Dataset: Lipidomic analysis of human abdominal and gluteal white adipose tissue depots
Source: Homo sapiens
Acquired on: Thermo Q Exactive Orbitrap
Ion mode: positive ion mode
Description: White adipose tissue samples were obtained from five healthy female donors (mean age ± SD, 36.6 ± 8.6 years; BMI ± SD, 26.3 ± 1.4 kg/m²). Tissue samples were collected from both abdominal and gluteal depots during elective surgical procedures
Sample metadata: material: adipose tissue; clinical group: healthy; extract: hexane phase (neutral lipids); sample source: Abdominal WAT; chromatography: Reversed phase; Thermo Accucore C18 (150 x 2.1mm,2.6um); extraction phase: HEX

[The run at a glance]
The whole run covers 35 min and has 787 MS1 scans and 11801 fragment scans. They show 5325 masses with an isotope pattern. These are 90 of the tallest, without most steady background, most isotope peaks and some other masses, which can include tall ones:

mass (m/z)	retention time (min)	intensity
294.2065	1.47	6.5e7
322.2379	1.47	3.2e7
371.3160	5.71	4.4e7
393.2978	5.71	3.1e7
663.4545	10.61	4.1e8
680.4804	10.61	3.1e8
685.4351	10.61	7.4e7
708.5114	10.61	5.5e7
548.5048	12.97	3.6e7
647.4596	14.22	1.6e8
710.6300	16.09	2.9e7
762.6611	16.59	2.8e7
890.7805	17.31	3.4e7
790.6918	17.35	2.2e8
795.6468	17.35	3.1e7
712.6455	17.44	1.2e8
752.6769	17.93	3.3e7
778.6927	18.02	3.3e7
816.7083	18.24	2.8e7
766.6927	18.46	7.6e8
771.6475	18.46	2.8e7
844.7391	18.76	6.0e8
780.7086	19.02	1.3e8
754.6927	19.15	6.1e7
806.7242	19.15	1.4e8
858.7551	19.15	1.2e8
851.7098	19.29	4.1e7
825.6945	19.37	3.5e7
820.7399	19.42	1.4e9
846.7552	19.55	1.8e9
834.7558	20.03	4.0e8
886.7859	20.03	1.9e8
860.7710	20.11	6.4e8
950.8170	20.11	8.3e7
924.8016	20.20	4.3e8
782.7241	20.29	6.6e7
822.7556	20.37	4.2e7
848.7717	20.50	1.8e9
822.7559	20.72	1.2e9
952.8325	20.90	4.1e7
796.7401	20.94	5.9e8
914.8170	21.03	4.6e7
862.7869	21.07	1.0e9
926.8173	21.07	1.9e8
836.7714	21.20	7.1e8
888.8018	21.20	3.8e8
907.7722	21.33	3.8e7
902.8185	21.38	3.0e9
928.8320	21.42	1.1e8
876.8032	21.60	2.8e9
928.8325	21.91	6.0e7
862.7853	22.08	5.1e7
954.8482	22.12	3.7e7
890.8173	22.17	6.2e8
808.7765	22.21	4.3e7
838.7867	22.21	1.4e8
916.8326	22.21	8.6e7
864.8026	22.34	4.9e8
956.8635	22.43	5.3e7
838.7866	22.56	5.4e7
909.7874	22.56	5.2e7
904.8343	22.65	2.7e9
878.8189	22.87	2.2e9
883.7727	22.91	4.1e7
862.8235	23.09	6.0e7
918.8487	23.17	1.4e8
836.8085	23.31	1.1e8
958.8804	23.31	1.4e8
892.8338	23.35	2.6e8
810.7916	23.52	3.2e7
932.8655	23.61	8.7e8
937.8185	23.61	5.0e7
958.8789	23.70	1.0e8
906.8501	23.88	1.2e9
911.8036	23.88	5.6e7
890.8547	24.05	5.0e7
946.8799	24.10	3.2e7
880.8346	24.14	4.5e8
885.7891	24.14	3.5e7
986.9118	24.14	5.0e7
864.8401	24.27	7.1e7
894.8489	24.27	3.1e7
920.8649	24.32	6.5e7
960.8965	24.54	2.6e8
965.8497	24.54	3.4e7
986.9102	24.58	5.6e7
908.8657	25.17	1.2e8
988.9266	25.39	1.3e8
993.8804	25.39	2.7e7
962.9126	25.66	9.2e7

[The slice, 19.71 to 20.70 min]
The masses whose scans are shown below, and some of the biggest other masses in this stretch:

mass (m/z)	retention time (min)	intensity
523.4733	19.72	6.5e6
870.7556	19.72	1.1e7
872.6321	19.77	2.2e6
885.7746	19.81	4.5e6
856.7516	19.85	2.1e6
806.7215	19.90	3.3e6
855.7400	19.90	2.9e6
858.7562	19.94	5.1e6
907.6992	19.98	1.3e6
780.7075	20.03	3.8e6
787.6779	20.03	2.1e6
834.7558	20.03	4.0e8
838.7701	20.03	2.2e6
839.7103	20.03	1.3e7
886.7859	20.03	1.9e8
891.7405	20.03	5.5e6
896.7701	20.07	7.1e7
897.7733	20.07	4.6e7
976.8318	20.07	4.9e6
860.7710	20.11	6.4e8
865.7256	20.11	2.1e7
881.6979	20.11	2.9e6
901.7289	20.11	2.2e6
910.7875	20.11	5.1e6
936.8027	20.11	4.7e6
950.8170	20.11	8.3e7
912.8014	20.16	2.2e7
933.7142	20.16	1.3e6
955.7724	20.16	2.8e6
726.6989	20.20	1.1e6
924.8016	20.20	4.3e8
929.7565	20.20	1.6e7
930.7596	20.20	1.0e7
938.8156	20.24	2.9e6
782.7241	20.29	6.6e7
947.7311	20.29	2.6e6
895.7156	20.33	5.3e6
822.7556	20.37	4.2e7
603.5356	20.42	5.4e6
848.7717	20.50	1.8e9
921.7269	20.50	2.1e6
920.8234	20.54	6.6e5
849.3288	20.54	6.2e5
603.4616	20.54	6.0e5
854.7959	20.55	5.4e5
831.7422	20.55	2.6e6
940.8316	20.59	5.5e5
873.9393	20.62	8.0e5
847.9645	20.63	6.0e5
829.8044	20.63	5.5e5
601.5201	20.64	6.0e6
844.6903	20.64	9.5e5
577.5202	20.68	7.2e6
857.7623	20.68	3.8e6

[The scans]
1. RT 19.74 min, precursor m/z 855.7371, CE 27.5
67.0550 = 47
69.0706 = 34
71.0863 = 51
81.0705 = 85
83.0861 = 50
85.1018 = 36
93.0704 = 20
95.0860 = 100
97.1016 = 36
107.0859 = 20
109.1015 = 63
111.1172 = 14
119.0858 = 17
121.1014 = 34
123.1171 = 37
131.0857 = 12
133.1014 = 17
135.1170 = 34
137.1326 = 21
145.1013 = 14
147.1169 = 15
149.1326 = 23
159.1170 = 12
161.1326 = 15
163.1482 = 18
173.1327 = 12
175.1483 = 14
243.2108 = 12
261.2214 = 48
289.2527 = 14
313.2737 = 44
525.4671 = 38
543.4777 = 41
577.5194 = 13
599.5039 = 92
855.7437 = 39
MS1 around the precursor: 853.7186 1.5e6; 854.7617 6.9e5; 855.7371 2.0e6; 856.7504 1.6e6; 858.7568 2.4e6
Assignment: Fragments with one fitting formula: 173.1327 C13H17+, 159.1170 C12H15+, 149.1326 C11H17+, 145.1013 C11H13+, 137.1326 C10H17+, 133.1014 C10H13+, 131.0857 C10H11+, 119.0858 C9H11+, 111.1172 C8H15+, 109.1015 C8H13+, 107.0859 C8H11+, 97.1016 C7H13+, 95.0860 C7H11+, 93.0704 C7H9+, 85.1018 C6H13+, 83.0861 C6H11+, 81.0705 C6H9+, 71.0863 C5H11+, 69.0706 C5H9+, 67.0550 C5H7+.

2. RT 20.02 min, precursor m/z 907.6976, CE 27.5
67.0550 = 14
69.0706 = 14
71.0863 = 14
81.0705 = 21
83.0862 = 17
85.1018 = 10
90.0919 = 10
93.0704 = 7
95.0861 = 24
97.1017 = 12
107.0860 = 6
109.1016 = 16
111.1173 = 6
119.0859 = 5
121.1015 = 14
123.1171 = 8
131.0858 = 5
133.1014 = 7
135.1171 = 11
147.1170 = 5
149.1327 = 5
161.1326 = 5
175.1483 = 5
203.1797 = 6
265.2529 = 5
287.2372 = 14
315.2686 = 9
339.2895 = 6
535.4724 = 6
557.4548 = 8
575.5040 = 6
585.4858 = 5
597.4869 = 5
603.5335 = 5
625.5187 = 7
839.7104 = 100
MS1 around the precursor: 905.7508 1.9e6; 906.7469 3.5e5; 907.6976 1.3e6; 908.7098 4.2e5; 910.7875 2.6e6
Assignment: Fragments with one fitting formula: 161.1326 C12H17+, 147.1170 C11H15+, 133.1014 C10H13+, 131.0858 C10H11+, 119.0859 C9H11+, 111.1173 C8H15+, 109.1016 C8H13+, 107.0860 C8H11+, 97.1017 C7H13+, 95.0861 C7H11+, 93.0704 C7H9+, 90.0919 C4H12NO+, 85.1018 C6H13+, 83.0862 C6H11+, 81.0705 C6H9+, 71.0863 C5H11+, 69.0706 C5H9+, 67.0550 C5H7+.

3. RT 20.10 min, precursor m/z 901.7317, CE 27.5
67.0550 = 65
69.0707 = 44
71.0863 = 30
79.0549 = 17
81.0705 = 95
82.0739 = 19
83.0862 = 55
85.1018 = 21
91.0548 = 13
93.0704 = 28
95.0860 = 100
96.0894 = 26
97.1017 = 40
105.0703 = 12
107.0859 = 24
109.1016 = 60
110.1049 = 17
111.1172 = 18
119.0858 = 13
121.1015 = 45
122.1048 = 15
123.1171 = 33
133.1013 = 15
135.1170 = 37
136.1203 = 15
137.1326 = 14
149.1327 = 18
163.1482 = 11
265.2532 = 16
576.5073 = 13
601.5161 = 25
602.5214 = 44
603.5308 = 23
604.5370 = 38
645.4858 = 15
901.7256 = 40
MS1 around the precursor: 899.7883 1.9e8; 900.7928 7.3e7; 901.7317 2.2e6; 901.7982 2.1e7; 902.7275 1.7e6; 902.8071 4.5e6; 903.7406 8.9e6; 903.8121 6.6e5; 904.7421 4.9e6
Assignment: Best ion formula, uncertain: C57H98NaO6+. The spectrum may be mixed.
Peak assignments:
  67.0550 C5H7+
  69.0707 C5H9+
  71.0863 C5H11+
  79.0549 C6H7+
  81.0705 C6H9+
  83.0862 C6H11+
  85.1018 C6H13+
  91.0548 C7H7+
  93.0704 C7H9+
  95.0860 C7H11+
  97.1017 C7H13+
  105.0703 C8H9+
  107.0859 C8H11+
  109.1016 C8H13+
  111.1172 C8H15+
  119.0858 C9H11+
  133.1013 C10H13+
  137.1326 C10H17+
  149.1327 C11H17+
  163.1482 C12H19+
  265.2532 C18H33O+
  901.7256 precursor

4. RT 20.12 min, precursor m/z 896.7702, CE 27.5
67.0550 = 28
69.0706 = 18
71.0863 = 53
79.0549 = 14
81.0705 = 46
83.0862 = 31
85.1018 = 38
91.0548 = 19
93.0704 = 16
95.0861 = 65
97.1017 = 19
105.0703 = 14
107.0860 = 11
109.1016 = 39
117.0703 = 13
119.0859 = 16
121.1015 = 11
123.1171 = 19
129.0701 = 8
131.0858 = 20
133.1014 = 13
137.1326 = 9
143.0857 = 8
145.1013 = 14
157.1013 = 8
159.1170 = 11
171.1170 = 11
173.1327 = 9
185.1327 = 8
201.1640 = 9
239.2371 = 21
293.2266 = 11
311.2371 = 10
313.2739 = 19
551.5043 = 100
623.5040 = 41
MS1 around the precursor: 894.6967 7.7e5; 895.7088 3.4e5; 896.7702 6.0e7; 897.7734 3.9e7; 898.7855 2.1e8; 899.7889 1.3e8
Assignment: Lipid: TG 54:6 (C57H98O6, [M+NH4]+). Sum composition; the individual chains are not resolved.
Peak assignments:
  67.0550 C5H7+
  69.0706 C5H9+
  71.0863 C5H11+
  79.0549 C6H7+
  81.0705 C6H9+
  83.0862 C6H11+
  85.1018 C6H13+
  91.0548 C7H7+
  93.0704 C7H9+
  95.0861 C7H11+
  97.1017 C7H13+
  105.0703 C8H9+
  107.0860 C8H11+
  109.1016 C8H13+
  117.0703 C9H9+
  119.0859 C9H11+
  129.0701 C10H9+
  131.0858 C10H11+
  133.1014 C10H13+
  137.1326 C10H17+
  143.0857 C11H11+
  145.1013 C11H13+
  157.1013 C12H13+
  159.1170 C12H15+
  171.1170 C13H15+
  173.1327 C13H17+
  185.1327 C14H17+
  201.1640 C15H21+
  239.2371 C16H31O+
  551.5043 C35H67O4+
  623.5040 C41H67O4+

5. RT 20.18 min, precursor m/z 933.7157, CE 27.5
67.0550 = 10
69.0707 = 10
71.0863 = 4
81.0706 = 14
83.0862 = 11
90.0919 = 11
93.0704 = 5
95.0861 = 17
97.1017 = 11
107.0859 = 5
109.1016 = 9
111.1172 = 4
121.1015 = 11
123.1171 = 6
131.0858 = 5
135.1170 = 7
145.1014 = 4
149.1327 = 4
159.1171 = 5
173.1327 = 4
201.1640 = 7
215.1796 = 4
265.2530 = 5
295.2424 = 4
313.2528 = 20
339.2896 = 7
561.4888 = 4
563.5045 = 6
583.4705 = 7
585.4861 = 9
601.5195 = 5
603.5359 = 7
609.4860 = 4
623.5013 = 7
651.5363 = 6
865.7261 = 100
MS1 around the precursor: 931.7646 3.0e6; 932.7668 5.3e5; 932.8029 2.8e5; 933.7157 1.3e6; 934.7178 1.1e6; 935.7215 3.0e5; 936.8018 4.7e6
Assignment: Best ion formula, uncertain: C57H98NaO8+. This spectrum alone may not be enough to confirm it.

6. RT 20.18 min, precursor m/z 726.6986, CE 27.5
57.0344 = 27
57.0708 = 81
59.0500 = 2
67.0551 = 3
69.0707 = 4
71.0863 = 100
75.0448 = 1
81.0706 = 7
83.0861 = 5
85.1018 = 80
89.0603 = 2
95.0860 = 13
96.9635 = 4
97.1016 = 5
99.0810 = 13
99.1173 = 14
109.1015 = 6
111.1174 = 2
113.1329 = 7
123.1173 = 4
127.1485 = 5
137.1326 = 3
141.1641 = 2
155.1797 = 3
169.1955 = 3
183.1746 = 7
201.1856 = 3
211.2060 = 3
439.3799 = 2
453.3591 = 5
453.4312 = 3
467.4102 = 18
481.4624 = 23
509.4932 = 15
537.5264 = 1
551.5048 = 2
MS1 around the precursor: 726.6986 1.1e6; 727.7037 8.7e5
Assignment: Best ion formula, uncertain: C45H92NO5+.
Peak assignments:
  57.0344 C3H5O+
  57.0708 C4H9+
  69.0707 C5H9+
  71.0863 C5H11+
  81.0706 C6H9+
  83.0861 C6H11+
  85.1018 C6H13+
  95.0860 C7H11+
  97.1016 C7H13+
  99.0810 C6H11O+
  99.1173 C7H15+
  109.1015 C8H13+
  113.1329 C8H17+
  127.1485 C9H19+
  183.1746 C12H23O+
  481.4624 C31H61O3+

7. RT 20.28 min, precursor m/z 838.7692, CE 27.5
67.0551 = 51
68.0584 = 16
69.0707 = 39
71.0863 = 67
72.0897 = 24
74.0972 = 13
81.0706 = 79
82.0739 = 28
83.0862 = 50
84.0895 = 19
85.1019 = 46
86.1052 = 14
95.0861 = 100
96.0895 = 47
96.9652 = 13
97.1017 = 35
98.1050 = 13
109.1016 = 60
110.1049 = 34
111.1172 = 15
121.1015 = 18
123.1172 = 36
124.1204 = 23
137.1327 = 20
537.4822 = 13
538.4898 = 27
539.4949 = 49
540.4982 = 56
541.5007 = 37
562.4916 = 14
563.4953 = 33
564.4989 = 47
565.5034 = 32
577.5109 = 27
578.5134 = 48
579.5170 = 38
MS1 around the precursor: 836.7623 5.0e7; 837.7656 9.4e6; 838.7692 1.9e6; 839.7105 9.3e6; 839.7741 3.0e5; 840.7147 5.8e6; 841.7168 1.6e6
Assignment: Fragments with one fitting formula: 137.1327 C10H17+, 111.1172 C8H15+, 109.1016 C8H13+, 97.1017 C7H13+, 95.0861 C7H11+, 85.1019 C6H13+, 83.0862 C6H11+, 81.0706 C6H9+, 74.0972 C4H12N+, 71.0863 C5H11+, 69.0707 C5H9+, 67.0551 C5H7+.

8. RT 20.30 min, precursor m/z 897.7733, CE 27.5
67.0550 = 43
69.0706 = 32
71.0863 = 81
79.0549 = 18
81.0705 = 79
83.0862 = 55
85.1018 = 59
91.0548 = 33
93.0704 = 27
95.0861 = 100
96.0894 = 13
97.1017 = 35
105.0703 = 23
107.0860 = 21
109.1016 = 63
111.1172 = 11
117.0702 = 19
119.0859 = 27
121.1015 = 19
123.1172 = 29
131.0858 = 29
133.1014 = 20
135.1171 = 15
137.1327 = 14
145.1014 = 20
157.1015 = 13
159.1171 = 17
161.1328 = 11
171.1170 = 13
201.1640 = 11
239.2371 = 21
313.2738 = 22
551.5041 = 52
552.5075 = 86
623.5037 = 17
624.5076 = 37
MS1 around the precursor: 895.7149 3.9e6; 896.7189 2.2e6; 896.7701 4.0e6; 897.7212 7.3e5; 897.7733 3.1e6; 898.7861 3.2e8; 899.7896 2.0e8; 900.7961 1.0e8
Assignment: Best ion formula, uncertain: C57H102NO6+.

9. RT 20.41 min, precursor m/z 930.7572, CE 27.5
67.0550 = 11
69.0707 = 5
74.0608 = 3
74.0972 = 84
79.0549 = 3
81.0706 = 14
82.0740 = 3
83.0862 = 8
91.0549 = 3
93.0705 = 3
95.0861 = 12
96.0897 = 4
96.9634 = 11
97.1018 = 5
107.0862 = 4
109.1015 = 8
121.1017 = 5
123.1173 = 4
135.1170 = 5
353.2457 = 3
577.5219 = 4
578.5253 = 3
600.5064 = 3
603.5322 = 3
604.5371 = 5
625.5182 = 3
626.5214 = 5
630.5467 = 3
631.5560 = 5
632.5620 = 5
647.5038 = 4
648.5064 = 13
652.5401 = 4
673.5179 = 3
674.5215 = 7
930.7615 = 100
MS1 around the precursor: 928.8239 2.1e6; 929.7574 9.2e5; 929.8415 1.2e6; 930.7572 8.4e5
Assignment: The ion is C59H102NaO6+. What was isolated is the M+1 isotope of that ion.

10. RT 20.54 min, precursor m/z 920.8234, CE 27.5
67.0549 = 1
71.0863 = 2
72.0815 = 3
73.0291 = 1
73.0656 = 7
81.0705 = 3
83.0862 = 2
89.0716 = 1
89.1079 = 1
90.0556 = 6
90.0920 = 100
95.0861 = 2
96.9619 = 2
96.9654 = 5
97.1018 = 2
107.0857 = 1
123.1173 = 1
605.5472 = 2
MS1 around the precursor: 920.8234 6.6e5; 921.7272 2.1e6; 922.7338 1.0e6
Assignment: Fragments with one fitting formula: 90.0920 C4H12NO+, 90.0556 C3H8NO2+, 73.0656 C4H9O+.

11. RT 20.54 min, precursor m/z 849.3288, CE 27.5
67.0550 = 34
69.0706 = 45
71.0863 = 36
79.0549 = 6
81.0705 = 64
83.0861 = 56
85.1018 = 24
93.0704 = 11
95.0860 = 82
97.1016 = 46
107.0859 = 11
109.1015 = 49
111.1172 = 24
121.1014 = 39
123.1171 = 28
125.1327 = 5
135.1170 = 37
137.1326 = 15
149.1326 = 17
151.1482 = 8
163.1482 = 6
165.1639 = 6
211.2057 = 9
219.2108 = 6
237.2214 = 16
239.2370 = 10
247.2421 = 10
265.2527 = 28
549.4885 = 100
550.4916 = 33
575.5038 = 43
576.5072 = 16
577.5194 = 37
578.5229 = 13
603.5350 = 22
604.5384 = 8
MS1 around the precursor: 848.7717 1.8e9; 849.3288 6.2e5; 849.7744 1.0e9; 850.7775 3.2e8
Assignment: Fragments with one fitting formula: 149.1326 C11H17+, 137.1326 C10H17+, 125.1327 C9H17+, 111.1172 C8H15+, 109.1015 C8H13+, 107.0859 C8H11+, 97.1016 C7H13+, 95.0860 C7H11+, 93.0704 C7H9+, 85.1018 C6H13+, 83.0861 C6H11+, 81.0705 C6H9+, 79.0549 C6H7+, 71.0863 C5H11+, 69.0706 C5H9+, 67.0550 C5H7+. The spectrum may be mixed.

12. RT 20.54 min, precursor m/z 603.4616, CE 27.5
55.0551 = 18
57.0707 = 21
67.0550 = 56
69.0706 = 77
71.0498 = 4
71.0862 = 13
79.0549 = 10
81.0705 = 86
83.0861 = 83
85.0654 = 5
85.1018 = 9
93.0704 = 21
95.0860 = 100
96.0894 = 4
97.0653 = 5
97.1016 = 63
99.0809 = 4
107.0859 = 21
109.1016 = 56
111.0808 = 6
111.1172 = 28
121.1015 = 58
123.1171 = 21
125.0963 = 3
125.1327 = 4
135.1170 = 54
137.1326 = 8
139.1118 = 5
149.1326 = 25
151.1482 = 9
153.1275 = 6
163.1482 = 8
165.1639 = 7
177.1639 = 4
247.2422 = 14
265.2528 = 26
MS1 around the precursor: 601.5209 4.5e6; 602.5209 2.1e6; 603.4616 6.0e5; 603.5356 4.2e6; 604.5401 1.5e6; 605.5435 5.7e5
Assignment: Ranked ion formulas (unconfirmed): C37H63O6+, score 0.67. The first would be C37H62O6 as [M+H]+. Assuming C37H63O6+: fragment formulas: 177.1639 C13H21+, 165.1639 C12H21+, 163.1482 C12H19+, 153.1275 C10H17O+, 151.1482 C11H19+, 149.1326 C11H17+, 139.1118 C9H15O+, 137.1326 C10H17+, 125.1327 C9H17+, 111.1172 C8H15+, 111.0808 C7H11O+, 109.1016 C8H13+, 107.0859 C8H11+, 99.0809 C6H11O+, 97.1016 C7H13+, 97.0653 C6H9O+, 95.0860 C7H11+, 93.0704 C7H9+, 85.1018 C6H13+, 85.0654 C5H9O+, 83.0861 C6H11+, 81.0705 C6H9+, 79.0549 C6H7+, 71.0862 C5H11+, 71.0498 C4H7O+, 69.0706 C5H9+, 67.0550 C5H7+, 57.0707 C4H9+, 55.0551 C4H7+. The spectrum may be mixed.

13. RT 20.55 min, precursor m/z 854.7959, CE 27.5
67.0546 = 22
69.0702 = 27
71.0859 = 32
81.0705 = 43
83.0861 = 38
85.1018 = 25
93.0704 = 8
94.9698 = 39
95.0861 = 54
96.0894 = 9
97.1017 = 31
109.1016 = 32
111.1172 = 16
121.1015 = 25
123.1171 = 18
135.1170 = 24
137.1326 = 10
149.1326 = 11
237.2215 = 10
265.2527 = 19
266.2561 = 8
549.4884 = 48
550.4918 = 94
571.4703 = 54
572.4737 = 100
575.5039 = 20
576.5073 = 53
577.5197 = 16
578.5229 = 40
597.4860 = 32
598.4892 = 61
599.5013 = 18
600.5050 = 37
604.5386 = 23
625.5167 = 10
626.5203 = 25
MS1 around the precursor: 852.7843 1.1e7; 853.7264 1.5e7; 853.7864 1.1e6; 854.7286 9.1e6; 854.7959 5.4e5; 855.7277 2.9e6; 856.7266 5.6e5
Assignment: Fragments with one fitting formula: 137.1326 C10H17+, 111.1172 C8H15+, 109.1016 C8H13+, 97.1017 C7H13+, 95.0861 C7H11+, 93.0704 C7H9+, 85.1018 C6H13+, 83.0861 C6H11+, 81.0705 C6H9+, 71.0859 C5H11+, 69.0702 C5H9+, 67.0546 C5H7+. The spectrum may be mixed.

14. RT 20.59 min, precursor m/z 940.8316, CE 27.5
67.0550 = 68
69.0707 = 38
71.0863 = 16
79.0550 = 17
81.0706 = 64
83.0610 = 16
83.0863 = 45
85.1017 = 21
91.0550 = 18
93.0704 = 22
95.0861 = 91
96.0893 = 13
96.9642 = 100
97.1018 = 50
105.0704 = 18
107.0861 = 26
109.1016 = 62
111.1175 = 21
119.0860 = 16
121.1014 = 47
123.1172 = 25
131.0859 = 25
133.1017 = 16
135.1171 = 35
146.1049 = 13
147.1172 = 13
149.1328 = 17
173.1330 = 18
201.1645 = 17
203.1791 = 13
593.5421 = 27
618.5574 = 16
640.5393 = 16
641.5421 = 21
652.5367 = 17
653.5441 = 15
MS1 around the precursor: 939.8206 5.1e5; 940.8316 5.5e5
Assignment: The ion is C60H110NO6+.
Peak assignments:
  67.0550 C5H7+
  69.0707 C5H9+
  71.0863 C5H11+
  79.0550 C6H7+
  81.0706 C6H9+
  83.0863 C6H11+
  85.1017 C6H13+
  91.0550 C7H7+
  93.0704 C7H9+
  95.0861 C7H11+
  97.1018 C7H13+
  105.0704 C8H9+
  107.0861 C8H11+
  109.1016 C8H13+
  111.1175 C8H15+
  119.0860 C9H11+
  131.0859 C10H11+
  133.1017 C10H13+
  147.1172 C11H15+
  149.1328 C11H17+
  173.1330 C13H17+
  201.1645 C15H21+
  641.5421 C41H71NO4+•

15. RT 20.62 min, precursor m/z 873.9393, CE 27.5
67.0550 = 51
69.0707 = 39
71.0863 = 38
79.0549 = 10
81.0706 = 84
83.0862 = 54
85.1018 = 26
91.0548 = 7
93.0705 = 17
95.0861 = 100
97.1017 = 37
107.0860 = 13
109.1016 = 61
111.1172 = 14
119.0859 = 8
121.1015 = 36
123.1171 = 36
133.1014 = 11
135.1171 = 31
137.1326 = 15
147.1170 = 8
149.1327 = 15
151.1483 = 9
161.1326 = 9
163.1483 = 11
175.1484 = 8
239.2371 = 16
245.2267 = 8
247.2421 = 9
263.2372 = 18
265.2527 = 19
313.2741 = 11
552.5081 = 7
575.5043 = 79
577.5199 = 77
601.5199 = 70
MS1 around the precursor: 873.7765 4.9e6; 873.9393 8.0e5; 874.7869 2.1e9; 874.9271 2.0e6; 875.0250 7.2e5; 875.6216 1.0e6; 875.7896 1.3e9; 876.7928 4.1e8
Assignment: Fragments with one fitting formula: 163.1483 C12H19+, 161.1326 C12H17+, 151.1483 C11H19+, 149.1327 C11H17+, 147.1170 C11H15+, 137.1326 C10H17+, 133.1014 C10H13+, 119.0859 C9H11+, 111.1172 C8H15+, 109.1016 C8H13+, 107.0860 C8H11+, 97.1017 C7H13+, 95.0861 C7H11+, 93.0705 C7H9+, 91.0548 C7H7+, 85.1018 C6H13+, 83.0862 C6H11+, 81.0706 C6H9+, 79.0549 C6H7+, 71.0863 C5H11+, 69.0707 C5H9+, 67.0550 C5H7+. The spectrum may be mixed.

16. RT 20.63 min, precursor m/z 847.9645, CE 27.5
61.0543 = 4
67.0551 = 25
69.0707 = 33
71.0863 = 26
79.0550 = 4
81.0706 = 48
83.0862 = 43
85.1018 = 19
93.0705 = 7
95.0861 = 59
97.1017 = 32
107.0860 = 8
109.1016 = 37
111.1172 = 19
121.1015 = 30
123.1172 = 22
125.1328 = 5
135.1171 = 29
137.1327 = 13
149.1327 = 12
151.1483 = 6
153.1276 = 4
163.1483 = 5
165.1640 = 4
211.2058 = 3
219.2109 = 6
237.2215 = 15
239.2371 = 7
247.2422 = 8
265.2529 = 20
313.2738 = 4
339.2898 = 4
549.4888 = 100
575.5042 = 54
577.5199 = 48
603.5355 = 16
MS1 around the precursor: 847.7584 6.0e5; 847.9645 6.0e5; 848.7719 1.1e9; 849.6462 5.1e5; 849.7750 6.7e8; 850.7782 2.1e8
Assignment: Fragments with one fitting formula: 163.1483 C12H19+, 151.1483 C11H19+, 149.1327 C11H17+, 137.1327 C10H17+, 111.1172 C8H15+, 109.1016 C8H13+, 107.0860 C8H11+, 97.1017 C7H13+, 95.0861 C7H11+, 93.0705 C7H9+, 85.1018 C6H13+, 83.0862 C6H11+, 81.0706 C6H9+, 71.0863 C5H11+, 69.0707 C5H9+, 67.0551 C5H7+. The spectrum may be mixed.

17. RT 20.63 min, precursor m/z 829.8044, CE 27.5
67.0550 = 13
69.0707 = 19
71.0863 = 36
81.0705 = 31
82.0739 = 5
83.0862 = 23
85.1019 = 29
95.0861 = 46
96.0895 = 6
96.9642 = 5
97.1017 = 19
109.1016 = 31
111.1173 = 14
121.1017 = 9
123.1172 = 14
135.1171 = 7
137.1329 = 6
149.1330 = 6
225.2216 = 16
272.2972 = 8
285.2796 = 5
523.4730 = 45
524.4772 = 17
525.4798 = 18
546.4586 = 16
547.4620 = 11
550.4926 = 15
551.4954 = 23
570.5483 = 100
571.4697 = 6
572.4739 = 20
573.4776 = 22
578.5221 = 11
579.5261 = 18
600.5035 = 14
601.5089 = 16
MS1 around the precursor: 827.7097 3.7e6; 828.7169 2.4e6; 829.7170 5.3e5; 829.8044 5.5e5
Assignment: Fragments with one fitting formula: 149.1330 C11H17+, 137.1329 C10H17+, 111.1173 C8H15+, 109.1016 C8H13+, 97.1017 C7H13+, 95.0861 C7H11+, 85.1019 C6H13+, 83.0862 C6H11+, 81.0705 C6H9+, 71.0863 C5H11+, 69.0707 C5H9+, 67.0550 C5H7+.

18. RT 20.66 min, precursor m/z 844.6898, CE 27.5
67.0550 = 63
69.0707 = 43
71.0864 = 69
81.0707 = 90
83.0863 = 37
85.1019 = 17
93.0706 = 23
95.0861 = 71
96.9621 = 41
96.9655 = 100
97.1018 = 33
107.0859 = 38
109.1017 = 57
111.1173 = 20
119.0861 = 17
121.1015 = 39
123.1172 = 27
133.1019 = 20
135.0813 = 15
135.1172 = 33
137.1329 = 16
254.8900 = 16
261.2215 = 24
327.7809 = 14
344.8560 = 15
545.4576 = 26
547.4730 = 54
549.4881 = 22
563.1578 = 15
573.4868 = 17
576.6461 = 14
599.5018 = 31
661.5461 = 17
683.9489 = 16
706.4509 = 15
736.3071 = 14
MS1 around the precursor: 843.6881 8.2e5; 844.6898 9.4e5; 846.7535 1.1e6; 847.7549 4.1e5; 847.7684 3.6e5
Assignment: Fragments with one fitting formula: 137.1329 C10H17+, 135.0813 C9H11O+, 133.1019 C10H13+, 119.0861 C9H11+, 111.1173 C8H15+, 109.1017 C8H13+, 107.0859 C8H11+, 97.1018 C7H13+, 95.0861 C7H11+, 93.0706 C7H9+, 85.1019 C6H13+, 83.0863 C6H11+, 81.0707 C6H9+, 71.0864 C5H11+, 69.0707 C5H9+, 67.0550 C5H7+.

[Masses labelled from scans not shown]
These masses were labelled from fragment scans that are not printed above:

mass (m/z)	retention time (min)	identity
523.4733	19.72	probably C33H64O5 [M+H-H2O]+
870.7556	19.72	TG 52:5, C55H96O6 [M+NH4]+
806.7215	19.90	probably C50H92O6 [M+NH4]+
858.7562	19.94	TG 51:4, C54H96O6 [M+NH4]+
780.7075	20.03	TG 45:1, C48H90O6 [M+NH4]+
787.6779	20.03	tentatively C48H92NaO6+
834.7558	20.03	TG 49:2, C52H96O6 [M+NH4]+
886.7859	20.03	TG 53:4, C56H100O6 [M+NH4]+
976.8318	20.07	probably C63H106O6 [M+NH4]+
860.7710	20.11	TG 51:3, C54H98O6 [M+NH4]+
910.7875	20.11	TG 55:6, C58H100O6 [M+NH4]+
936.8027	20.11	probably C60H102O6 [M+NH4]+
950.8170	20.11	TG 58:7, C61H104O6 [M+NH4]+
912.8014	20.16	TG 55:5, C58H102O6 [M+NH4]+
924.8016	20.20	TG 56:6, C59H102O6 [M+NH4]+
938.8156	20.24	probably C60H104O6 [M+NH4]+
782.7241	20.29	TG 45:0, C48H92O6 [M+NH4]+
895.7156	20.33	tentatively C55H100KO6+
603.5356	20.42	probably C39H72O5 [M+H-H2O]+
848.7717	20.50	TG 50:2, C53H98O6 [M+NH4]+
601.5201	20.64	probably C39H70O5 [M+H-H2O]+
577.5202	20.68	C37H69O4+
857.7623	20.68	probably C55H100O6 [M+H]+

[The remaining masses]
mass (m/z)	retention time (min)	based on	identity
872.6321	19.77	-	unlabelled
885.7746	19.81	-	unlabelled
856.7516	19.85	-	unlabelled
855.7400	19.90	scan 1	unlabelled
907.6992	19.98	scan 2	unlabelled
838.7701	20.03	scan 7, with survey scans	probably an isotope peak of 834.7558
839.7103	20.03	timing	probably [M+Na]+ of the molecule that gives 834.7558 (TG 49:2)
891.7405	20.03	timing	probably [M+Na]+ of the molecule that gives 886.7859 (TG 53:4)
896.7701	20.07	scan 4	TG 54:6, C57H98O6 [M+NH4]+
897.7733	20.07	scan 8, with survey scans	probably an isotope peak of 896.7701
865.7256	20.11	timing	probably [M+Na]+ of the molecule that gives 860.7710 (TG 51:3)
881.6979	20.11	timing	probably [M+K]+ of the molecule that gives 860.7710 (TG 51:3)
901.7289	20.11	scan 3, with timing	probably [M+Na]+ of the molecule that gives 896.7701 (TG 54:6)
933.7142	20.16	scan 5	tentatively C57H98NaO8+
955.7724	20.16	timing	probably [M+Na]+ of the molecule that gives 950.8170 (TG 58:7)
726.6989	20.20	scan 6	tentatively C45H92NO5+
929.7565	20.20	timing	probably [M+Na]+ of the molecule that gives 924.8016 (TG 56:6)
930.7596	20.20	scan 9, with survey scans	probably an isotope peak of 929.7565
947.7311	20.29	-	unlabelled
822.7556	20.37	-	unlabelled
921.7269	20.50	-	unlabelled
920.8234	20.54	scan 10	unlabelled
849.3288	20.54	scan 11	unlabelled
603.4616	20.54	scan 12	unlabelled
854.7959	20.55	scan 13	unlabelled
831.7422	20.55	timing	probably [M+H]+ of the molecule that gives 848.7717 (TG 50:2)
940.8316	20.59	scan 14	C60H110NO6+
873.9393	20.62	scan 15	unlabelled
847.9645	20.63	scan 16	unlabelled
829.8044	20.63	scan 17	unlabelled
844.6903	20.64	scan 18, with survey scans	probably an isotope peak of 843.6882

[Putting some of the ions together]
- At 20.03 min, 2 masses probably come from one molecule, TG 49:2 (C52H96O6): 834.7558 [M+NH4]+ and 839.7103 [M+Na]+.
- At 20.03 min, 2 masses probably come from one molecule, TG 53:4 (C56H100O6): 886.7859 [M+NH4]+ and 891.7405 [M+Na]+.
- At 20.07 min, 2 masses probably come from one molecule, TG 54:6 (C57H98O6): 896.7701 [M+NH4]+ and 901.7289 [M+Na]+.
- At 20.11 min, 3 masses probably come from one molecule, TG 51:3 (C54H98O6): 860.7710 [M+NH4]+, 865.7256 [M+Na]+ and 881.6979 [M+K]+.
- At 20.11 min, 2 masses probably come from one molecule, TG 58:7 (C61H104O6): 950.8170 [M+NH4]+ and 955.7724 [M+Na]+.
- At 20.20 min, 2 masses probably come from one molecule, TG 56:6 (C59H102O6): 924.8016 [M+NH4]+ and 929.7565 [M+Na]+.
- At 20.50 min, 2 masses probably come from one molecule, TG 50:2 (C53H98O6): 848.7717 [M+NH4]+ and 831.7422 [M+H]+.